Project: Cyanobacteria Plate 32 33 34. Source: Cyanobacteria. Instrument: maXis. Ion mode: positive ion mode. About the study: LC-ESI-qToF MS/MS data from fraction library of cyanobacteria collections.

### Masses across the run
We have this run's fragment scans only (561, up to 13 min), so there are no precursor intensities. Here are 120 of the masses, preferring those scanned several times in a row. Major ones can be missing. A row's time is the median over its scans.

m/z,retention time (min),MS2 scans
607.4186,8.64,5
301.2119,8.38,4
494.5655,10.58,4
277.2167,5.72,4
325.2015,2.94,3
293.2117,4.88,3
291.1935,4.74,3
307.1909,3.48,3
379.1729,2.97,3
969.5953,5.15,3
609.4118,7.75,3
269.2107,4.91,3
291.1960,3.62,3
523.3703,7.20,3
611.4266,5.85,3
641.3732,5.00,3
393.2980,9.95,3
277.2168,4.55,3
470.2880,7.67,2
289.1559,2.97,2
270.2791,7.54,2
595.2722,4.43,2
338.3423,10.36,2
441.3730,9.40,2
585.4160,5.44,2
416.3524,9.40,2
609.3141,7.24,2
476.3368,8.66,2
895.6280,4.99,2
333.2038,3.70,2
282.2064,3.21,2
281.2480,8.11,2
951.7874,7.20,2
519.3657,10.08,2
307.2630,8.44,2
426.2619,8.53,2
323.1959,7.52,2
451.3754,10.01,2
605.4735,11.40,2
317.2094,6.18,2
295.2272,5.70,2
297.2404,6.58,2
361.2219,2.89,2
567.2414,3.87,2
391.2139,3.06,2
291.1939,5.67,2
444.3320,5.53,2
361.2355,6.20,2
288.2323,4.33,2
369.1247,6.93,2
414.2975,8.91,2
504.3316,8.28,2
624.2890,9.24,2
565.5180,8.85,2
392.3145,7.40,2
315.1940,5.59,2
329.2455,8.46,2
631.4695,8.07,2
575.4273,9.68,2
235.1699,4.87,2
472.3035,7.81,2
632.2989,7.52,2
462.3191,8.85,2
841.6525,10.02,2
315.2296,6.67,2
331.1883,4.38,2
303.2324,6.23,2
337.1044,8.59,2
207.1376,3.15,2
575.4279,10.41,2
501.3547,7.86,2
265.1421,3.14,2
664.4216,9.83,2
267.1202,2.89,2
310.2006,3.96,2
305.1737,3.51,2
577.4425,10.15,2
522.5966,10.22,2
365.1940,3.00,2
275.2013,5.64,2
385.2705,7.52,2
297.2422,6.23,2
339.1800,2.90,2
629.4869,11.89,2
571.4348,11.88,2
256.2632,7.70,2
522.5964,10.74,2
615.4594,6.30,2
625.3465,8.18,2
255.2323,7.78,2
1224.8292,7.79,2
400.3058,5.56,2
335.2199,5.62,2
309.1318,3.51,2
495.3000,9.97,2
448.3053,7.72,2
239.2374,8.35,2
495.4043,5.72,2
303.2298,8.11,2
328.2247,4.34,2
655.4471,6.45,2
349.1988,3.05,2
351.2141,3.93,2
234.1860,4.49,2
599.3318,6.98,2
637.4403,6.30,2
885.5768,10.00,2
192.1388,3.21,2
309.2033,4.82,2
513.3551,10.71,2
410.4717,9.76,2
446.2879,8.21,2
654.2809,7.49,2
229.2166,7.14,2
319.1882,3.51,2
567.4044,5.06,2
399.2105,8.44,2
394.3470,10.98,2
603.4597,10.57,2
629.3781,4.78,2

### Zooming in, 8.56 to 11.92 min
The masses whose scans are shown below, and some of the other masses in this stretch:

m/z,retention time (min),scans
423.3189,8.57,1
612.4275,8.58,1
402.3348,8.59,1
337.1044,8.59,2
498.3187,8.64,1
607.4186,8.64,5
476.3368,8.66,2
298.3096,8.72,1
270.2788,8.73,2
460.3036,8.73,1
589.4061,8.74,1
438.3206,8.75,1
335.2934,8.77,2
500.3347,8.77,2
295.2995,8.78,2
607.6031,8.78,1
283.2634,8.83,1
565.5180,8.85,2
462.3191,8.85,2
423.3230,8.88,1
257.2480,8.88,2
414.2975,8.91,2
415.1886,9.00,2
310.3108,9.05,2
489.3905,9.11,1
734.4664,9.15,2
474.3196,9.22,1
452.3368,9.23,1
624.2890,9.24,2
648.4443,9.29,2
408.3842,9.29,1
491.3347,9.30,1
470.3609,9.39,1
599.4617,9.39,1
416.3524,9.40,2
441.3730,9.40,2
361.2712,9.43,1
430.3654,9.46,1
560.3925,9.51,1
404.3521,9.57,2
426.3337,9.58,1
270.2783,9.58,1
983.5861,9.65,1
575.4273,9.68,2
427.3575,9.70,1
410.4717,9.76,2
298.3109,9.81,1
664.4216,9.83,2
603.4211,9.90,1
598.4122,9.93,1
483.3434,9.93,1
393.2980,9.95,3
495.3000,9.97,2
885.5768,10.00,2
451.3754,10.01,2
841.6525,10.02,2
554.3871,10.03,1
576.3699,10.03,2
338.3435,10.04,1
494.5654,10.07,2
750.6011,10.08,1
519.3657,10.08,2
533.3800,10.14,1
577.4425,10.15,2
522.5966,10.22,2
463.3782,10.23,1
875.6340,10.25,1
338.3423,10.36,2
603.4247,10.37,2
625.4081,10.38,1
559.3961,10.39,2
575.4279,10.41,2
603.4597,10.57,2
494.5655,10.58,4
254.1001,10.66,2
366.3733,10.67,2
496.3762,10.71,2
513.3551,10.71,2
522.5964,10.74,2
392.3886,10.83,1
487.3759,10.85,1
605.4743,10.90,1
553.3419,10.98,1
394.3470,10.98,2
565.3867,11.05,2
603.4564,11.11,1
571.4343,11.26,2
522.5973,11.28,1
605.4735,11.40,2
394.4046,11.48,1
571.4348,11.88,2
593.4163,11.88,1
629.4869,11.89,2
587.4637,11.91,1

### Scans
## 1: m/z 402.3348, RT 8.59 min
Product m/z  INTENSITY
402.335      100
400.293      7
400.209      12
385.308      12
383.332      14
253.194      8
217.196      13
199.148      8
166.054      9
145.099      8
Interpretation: Tentative composition C26H44NO2+. A better scan would help confirm this.

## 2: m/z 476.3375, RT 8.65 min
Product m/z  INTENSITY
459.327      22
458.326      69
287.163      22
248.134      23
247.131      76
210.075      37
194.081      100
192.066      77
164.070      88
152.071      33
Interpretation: Tentative composition C28H46NO5+. Estimated probability 0.65.
Fragment ions:
  458.326 C28H44NO4+ (loss of H2O)
  287.163 C18H23O3+
  247.131 C15H19O3+
  210.075 C10H12NO4+
  194.081 C10H12NO3+
  192.066 C10H10NO3+
  164.070 C9H10NO2+
  152.071 C8H10NO2+

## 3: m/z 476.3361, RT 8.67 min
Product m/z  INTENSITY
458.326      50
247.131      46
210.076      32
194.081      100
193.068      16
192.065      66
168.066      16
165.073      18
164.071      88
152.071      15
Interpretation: Tentative composition C28H46NO5+. Estimated probability 0.65.
Fragment ions:
  458.326 C28H44NO4+ (loss of H2O)
  210.076 C10H12NO4+
  194.081 C10H12NO3+
  192.065 C10H10NO3+
  168.066 C8H10NO3+
  164.071 C9H10NO2+
  152.071 C8H10NO2+

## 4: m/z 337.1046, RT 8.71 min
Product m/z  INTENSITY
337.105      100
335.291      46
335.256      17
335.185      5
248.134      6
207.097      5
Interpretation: Tentative composition C18H18NaO5+.

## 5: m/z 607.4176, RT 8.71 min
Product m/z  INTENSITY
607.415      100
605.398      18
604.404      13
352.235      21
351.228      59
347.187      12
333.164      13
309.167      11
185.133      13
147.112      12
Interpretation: Fragments with one fitting formula: 147.112 C6H15N2O2+. Formula: undetermined. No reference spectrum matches.

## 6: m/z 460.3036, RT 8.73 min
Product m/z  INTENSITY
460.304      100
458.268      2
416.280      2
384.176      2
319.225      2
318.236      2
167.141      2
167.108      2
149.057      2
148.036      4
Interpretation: Tentative composition C25H43NNaO5+. Another ion of the same compound would help confirm this. Estimated probability 0.81.
Fragment ions:
  460.304 precursor
  318.236 C24H30+•
  167.141 C9H20NaO+
  167.108 C10H15O2+
  149.057 C7H10NaO2+
  148.036 C6H7NNaO2+

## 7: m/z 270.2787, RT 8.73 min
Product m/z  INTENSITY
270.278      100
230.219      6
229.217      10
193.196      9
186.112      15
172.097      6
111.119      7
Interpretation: Tentative composition C17H36NO+.

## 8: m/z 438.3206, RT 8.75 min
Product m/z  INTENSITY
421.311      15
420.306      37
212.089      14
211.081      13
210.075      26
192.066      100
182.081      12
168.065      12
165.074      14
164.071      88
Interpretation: Tentative composition C25H44NO5+. Estimated probability 0.83.
Fragment ions:
  210.075 C10H12NO4+
  192.066 C10H10NO3+
  182.081 C9H12NO3+
  168.065 C8H10NO3+
  164.071 C9H10NO2+

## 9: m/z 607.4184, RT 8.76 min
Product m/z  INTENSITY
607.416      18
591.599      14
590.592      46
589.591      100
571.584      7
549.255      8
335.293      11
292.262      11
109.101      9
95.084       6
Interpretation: Fragments with one fitting formula: 109.101 C8H13+. Formula: undetermined. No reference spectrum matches.

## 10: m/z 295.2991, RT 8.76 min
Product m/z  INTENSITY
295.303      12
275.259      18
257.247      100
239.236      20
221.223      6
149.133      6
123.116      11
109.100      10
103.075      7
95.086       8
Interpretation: Precursor loses C4H8 to 239.236. Fragments with one fitting formula: 95.086 C7H11+. Formula: undetermined. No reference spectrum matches.

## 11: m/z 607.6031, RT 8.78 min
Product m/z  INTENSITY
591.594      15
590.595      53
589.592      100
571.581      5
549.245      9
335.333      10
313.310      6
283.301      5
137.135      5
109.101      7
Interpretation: Precursor loses H2O to 589.592. Fragments with one fitting formula: 109.101 C8H13+. Formula: undetermined. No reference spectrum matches.

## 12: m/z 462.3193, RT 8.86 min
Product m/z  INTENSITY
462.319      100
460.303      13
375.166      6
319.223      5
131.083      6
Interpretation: Tentative composition C25H45NNaO5+.

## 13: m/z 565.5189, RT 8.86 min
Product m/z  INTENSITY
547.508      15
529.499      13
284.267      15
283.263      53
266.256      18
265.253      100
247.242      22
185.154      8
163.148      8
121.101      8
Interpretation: Composition C36H69O4+; not identified further. Estimated probability 1.00. Likely class: Fatty Acyls.
Fragment ions:
  547.508 C36H67O3+ (loss of H2O)
  529.499 C36H65O2+ (loss of 2 H2O)
  283.263 C18H35O2+
  265.253 C18H33O+
  247.242 C18H31+
  185.154 C11H21O2+
  163.148 C12H19+
  121.101 C9H13+

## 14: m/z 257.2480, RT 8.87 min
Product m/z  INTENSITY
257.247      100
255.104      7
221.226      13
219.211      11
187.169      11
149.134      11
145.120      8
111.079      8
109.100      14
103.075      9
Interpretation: Ion C16H33O2+, likely [M+H]+ of C16H32O2; structure open.

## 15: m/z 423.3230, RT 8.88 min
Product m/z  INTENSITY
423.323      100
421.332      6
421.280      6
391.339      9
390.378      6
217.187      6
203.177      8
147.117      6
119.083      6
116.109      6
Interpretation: Composition C27H44NaO2+; not identified further. Another ion of the same compound would help confirm this.

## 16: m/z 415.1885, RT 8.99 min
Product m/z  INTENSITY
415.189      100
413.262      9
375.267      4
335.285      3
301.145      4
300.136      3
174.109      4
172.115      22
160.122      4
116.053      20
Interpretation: Ion C18H36N2NaOS3+, likely [M+Na]+ of C18H36N2OS3; structure open. Another ion of the same compound would help confirm this. Estimated probability 0.80.
Fragment ions:
  415.189 precursor
  172.115 C9H18NS+
  116.053 C5H10NS+

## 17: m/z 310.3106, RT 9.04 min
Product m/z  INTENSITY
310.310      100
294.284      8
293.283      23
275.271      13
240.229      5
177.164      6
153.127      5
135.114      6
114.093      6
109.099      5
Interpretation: Likely the lipid FA 20:1 amide (C20H39NO, [M+H]+). Estimated probability 0.75.
Fragment ions:
  310.310 precursor
  293.283 C20H37O+ (loss of NH3)
  275.271 C20H35+ (loss of H2O + NH3)
  153.127 C10H17O+

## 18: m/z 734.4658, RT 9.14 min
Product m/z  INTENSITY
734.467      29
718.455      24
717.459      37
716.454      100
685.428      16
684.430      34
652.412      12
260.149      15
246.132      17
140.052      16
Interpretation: Precursor loses H2O to 716.454. Formula: undetermined. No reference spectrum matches.

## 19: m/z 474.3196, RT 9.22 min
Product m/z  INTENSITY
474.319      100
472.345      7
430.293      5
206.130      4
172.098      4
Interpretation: Tentative composition C26H45NNaO5+. Another ion of the same compound would help confirm this.

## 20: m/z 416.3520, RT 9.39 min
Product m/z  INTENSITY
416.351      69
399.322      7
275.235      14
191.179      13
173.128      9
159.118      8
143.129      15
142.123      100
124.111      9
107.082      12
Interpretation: Ion C27H46NO2+, likely [M+H]+ of C27H45NO2; structure open. Estimated probability 0.79. Likely class: Steroids and steroid derivatives.
Fragment ions:
  416.351 precursor
  275.235 C19H31O+
  191.179 C14H23+
  159.118 C12H15+
  142.123 C8H16NO+
  124.111 C8H14N+
Structure candidates for C27H45NO2 [M+H]+, most likely first:
  Tomatidine, CC1CCC2(NC1)OC1CC3C4CCC5CC(O)CCC5(C)C4CCC3(C)C1C2C 0.08
  CC(C1=NCC(C)(O)CC1)C1CCC2C3CCC4CC(O)CCC4(C)C3CCC12C (in silico) 0.06
  something else 0.86

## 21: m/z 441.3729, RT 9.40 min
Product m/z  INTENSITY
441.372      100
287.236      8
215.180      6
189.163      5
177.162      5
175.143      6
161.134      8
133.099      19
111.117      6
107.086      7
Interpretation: Composition C30H49O2+; not identified further.

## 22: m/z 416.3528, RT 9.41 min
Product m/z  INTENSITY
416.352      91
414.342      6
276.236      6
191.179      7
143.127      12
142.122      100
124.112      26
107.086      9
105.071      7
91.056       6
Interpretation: Ranked ion formulas (unconfirmed): C27H46NO2+ 0.81. Top candidate: [M+H]+ of C27H45NO2. If C27H46NO2+: fragment formulas: 191.179 C14H23+, 142.122 C8H16NO+, 124.112 C8H14N+, 107.086 C8H11+. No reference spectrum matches.

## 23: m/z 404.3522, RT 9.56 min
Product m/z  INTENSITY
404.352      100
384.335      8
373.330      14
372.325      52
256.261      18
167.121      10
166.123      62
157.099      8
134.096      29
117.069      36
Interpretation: Ion C26H46NO2+, likely [M+H]+ of C26H45NO2; structure open. Estimated probability 0.98.
Fragment ions:
  404.352 precursor
  372.325 C25H42NO+ (loss of CH4O)
  166.123 C10H16NO+
  134.096 C9H12N+
  117.069 C9H9+
Structure candidates for C26H45NO2 [M+H]+, most likely first:
  CCCCCCCCCCCCCCCC(=O)NC(COC)Cc1ccccc1 (in silico) 0.17
  something else 0.83

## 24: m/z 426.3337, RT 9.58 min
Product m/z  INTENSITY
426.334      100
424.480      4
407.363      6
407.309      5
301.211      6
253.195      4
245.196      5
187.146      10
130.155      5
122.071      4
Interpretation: Appears at about the same time as scan 23, and together they fit one molecule, C26H45NO2, as [M+H]+ there and [M+Na]+ here. The ion is then C26H45NNaO2+.

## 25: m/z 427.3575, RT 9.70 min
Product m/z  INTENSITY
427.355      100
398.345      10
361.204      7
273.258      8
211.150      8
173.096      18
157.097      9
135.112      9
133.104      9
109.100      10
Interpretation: Composition C29H47O2+; not identified further.

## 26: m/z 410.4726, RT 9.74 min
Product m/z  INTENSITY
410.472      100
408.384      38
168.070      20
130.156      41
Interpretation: Tentative composition C28H60N+.

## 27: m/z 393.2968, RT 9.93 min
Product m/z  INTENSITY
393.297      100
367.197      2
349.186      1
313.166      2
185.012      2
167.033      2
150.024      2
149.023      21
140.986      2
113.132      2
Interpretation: Composition C22H42NaO4+; not identified further. Another ion of the same compound would help confirm this.

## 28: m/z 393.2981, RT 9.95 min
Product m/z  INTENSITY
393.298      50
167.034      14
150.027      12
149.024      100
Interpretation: Ion C22H42NaO4+, likely [M+Na]+ of C22H42O4; structure open.

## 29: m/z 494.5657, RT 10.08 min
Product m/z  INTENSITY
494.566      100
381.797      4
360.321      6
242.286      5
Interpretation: Composition C34H72N+; not identified further. A better scan would help confirm this.

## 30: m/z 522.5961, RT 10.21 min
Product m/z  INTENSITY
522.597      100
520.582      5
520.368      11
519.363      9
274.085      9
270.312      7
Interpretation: Tentative composition C36H76N+.

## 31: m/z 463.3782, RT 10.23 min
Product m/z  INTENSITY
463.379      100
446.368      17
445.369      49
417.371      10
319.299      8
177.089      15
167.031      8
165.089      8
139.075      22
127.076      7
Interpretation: Ion C29H51O4+, likely [M+H]+ of C29H50O4; structure open. Estimated probability 0.77.
Fragment ions:
  463.379 precursor
  445.369 C29H49O3+ (loss of H2O)
  417.371 C28H49O2+ (loss of CH2O2)
  319.299 C22H39O+
  139.075 C8H11O2+
  127.076 C7H11O2+
Structure candidates for C29H50O4 [M+H]+, most likely first:
  Alpha-Tocospiro A, CC(=O)C1(O)C(C)=C(C)C(=O)C12CCC(C)(CCCC(C)CCCC(C)CCCC(C)C)O2 0.25
  CC(=O)C12OC(C)(CCCC(C)CCCC(C)CCCC(C)C)CCC1(O)C(=O)C(C)=C2C 0.14
  6-henicosyl-2,4-dihydroxy-3-methylbenzoic acid, CCCCCCCCCCCCCCCCCCCCCc1cc(O)c(C)c(O)c1C(=O)O 0.04
  CCCCCCCCCCCCCCCCCCCCCC(=O)c1c(O)cc(O)cc1OC (in silico) 0.04
  something else 0.53

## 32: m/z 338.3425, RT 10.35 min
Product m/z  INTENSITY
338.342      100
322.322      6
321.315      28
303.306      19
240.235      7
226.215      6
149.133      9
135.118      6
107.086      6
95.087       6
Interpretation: A weak lead: FA 22:1 amide, C22H43NO, [M+H]+. Estimated probability 0.51.
Fragment ions:
  338.342 precursor
  321.315 C22H41O+ (loss of NH3)
  303.306 C22H39+ (loss of H2O + NH3)
  226.215 C14H28NO+
  149.133 C11H17+
  107.086 C8H11+

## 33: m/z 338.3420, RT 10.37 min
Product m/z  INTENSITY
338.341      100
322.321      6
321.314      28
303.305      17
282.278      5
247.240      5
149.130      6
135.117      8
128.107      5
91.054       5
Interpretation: A weak lead: FA 22:1 amide, C22H43NO, [M+H]+. Estimated probability 0.57.
Fragment ions:
  338.341 precursor
  321.314 C22H41O+ (loss of NH3)
  303.305 C22H39+ (loss of H2O + NH3)
  282.278 C18H36NO+ (loss of C4H8)
  135.117 C10H15+
  128.107 C7H14NO+
  91.054 C7H7+

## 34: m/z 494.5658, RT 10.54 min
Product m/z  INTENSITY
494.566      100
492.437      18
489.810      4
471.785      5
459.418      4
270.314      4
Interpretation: Tentative composition C34H72N+.

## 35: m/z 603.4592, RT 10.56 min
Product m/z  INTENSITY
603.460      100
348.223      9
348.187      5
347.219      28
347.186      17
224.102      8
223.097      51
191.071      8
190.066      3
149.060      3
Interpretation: Ion C35H64NaO6+, likely [M+Na]+ of C35H64O6; structure open. A better scan would help confirm this. Estimated probability 0.85.
Fragment ions:
  603.460 precursor
  347.219 C19H32NaO4+
  223.097 C12H15O4+
  191.071 C11H11O3+
  149.060 C9H9O2+
Structure candidates for C35H64O6 [M+Na]+, most likely first:
  CCCCCCCCCCCCCCCC(=O)OC(C=CC(O)C(=O)CCCCCCCC(=O)OC)CCCCC (in silico) 0.06
  CCCCCCCCCCCCC1OC(C(O)CCCCCCCCCCC(O)CC2=CC(C)OC2=O)CCC1O 0.04
  something else 0.90

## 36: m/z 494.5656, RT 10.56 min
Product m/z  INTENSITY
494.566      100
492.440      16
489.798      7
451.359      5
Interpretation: Tentative composition C34H72N+.

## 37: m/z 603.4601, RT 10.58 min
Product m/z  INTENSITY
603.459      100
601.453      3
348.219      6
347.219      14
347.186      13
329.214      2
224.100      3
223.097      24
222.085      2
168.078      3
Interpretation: Ion C35H64NaO6+, likely [M+Na]+ of C35H64O6; structure open. A better scan would help confirm this. Estimated probability 0.90.
Fragment ions:
  603.459 precursor
  347.219 C19H32NaO4+
  223.097 C12H15O4+
  168.078 C9H12O3+•
Structure candidates for C35H64O6 [M+Na]+, most likely first:
  CCCCCCCCCCCCCCCC(=O)OC(C=CC(O)C(=O)CCCCCCCC(=O)OC)CCCCC (in silico) 0.06
  CCCCCCCCCCCCC1OC(C(O)CCCCCCCCCCC(O)CC2=CC(C)OC2=O)CCC1O 0.04
  something else 0.90

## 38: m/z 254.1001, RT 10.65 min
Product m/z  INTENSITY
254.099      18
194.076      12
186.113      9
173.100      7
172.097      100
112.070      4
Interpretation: Ion C10H17NNaO5+, likely [M+Na]+ of C10H17NO5; structure open. Estimated probability 0.91. Likely class: Carboxylic acids and derivatives.
Fragment ions:
  254.099 precursor
  186.113 C9H16NO3+ (loss of CHNaO2)
  172.097 C8H14NO3+ (loss of C2H3NaO2)
Structure candidates for C10H17NO5 [M+Na]+, most likely first:
  2-[acetyl(2-acetyloxyethyl)amino]ethyl acetate, CC(=O)OCCN(CCOC(C)=O)C(C)=O 0.42
  (2-acetamido-3-acetyloxybutyl) acetate, CC(=O)NC(COC(C)=O)C(C)OC(C)=O 0.04
  CC(=O)OCC(COC(C)=O)N(C)C(C)=O (in silico) 0.03
  something else 0.51

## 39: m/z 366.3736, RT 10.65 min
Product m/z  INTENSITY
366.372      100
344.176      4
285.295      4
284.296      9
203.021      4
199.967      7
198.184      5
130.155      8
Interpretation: Tentative composition C24H48NO+.

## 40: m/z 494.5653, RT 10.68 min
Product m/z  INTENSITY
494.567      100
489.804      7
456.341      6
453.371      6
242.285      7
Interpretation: Composition C34H72N+; not identified further.

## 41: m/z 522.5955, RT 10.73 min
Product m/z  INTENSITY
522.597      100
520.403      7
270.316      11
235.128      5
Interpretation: Tentative composition C36H76N+.

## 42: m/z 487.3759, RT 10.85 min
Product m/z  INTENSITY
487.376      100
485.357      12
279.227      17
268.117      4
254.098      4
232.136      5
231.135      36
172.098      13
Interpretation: Fragments with one fitting formula: 172.098 C8H14NO3+. Ranked ion formulas (unconfirmed): C26H51N2O6+ 0.16. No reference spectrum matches.

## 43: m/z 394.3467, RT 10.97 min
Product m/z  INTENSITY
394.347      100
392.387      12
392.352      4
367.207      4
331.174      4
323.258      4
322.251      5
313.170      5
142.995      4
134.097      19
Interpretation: Likely DODPA, CC(C)(C)CC(C)(C)c1ccc(Nc2ccc(C(C)(C)CC(C)(C)C)cc2)cc1 (C28H43N, [M+H]+).

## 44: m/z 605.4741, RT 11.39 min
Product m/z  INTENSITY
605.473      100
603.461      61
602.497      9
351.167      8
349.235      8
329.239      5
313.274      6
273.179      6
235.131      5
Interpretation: Tentative composition C35H66NaO6+. A better scan would help confirm this.

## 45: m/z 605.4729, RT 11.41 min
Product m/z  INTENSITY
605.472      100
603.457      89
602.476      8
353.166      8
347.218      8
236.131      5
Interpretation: Tentative composition C35H66NaO6+. A better scan would help confirm this.

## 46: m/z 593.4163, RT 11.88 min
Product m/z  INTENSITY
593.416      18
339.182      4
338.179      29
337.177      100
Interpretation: Tentative composition C36H58NaO5+. Another ion of the same compound would help confirm this. Estimated probability 0.90.
Fragment ions:
  593.416 precursor
  337.177 C20H26NaO3+

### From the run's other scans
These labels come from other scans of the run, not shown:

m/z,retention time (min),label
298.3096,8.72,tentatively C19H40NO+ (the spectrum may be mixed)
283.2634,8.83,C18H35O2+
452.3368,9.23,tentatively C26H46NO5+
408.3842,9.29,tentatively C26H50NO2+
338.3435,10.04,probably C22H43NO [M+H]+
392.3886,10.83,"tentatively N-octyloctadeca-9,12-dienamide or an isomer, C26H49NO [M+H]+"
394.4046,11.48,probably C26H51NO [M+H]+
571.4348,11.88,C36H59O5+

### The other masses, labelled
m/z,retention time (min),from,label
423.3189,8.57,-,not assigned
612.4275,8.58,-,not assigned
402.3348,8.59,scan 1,tentatively C26H44NO2+
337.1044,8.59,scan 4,tentatively C18H18NaO5+
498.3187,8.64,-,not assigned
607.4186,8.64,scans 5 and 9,not assigned
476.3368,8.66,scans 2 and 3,tentatively C28H46NO5+
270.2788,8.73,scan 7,tentatively C17H36NO+
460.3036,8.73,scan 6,tentatively C25H43NNaO5+
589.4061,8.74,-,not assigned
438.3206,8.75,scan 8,tentatively C25H44NO5+
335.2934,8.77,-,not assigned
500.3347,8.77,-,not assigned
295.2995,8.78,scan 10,not assigned
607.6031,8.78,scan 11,not assigned
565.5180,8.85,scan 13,C36H69O4+
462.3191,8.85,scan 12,tentatively C25H45NNaO5+
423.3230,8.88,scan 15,probably C27H44NaO2+
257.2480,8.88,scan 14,probably C16H32O2 [M+H]+
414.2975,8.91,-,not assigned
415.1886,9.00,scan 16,probably C18H36N2OS3 [M+Na]+
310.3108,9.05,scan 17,"likely FA 20:1 amide, C20H39NO [M+H]+"
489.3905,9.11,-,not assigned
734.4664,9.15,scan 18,not assigned
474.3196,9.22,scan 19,tentatively C26H45NNaO5+
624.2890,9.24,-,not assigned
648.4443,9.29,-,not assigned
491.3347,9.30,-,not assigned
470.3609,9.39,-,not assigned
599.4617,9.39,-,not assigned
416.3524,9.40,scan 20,probably C27H45NO2 [M+H]+
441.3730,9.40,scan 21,probably C30H49O2+
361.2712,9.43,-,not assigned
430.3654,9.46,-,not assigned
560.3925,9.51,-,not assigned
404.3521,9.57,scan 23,probably C26H45NO2 [M+H]+
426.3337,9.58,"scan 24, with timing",probably [M+Na]+ of the molecule that gives 404.3521 (C26H45NO2)
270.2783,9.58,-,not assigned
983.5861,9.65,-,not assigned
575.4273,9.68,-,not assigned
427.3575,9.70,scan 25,probably C29H47O2+
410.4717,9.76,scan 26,tentatively C28H60N+
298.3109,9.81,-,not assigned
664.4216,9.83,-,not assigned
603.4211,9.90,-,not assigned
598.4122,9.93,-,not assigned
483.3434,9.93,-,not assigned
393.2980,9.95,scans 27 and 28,probably C22H42O4 [M+Na]+
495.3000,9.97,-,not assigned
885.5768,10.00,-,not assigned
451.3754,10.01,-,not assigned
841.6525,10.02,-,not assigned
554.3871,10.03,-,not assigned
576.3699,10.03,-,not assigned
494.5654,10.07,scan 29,probably C34H72N+
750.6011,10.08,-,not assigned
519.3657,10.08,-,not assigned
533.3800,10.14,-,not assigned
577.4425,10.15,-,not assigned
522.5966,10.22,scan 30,tentatively C36H76N+
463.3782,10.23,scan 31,probably C29H50O4 [M+H]+
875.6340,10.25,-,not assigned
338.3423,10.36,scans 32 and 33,"tentatively FA 22:1 amide, C22H43NO [M+H]+, usually a lab contaminant"
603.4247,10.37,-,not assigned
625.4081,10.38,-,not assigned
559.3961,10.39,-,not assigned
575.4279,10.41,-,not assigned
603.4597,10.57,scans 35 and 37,probably C35H64O6 [M+Na]+
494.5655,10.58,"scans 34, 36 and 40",tentatively C34H72N+
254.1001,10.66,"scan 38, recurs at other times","probably C10H17NO5 [M+Na]+ (perhaps background, or a peak's tail)"
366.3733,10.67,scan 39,tentatively C24H48NO+
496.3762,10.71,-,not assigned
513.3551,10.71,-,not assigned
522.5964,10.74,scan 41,tentatively C36H76N+
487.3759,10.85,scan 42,not assigned
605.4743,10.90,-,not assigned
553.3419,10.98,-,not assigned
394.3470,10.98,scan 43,"likely DODPA, C28H43N [M+H]+, usually a lab contaminant"
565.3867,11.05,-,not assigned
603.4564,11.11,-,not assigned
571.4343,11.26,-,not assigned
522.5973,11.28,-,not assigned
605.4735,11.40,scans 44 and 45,tentatively C35H66NaO6+
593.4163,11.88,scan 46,tentatively C36H58NaO5+
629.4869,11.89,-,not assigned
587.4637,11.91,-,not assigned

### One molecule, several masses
- At 9.57 min, 2 masses probably come from one molecule, C26H45NO2: 404.3521 [M+H]+ and 426.3337 [M+Na]+.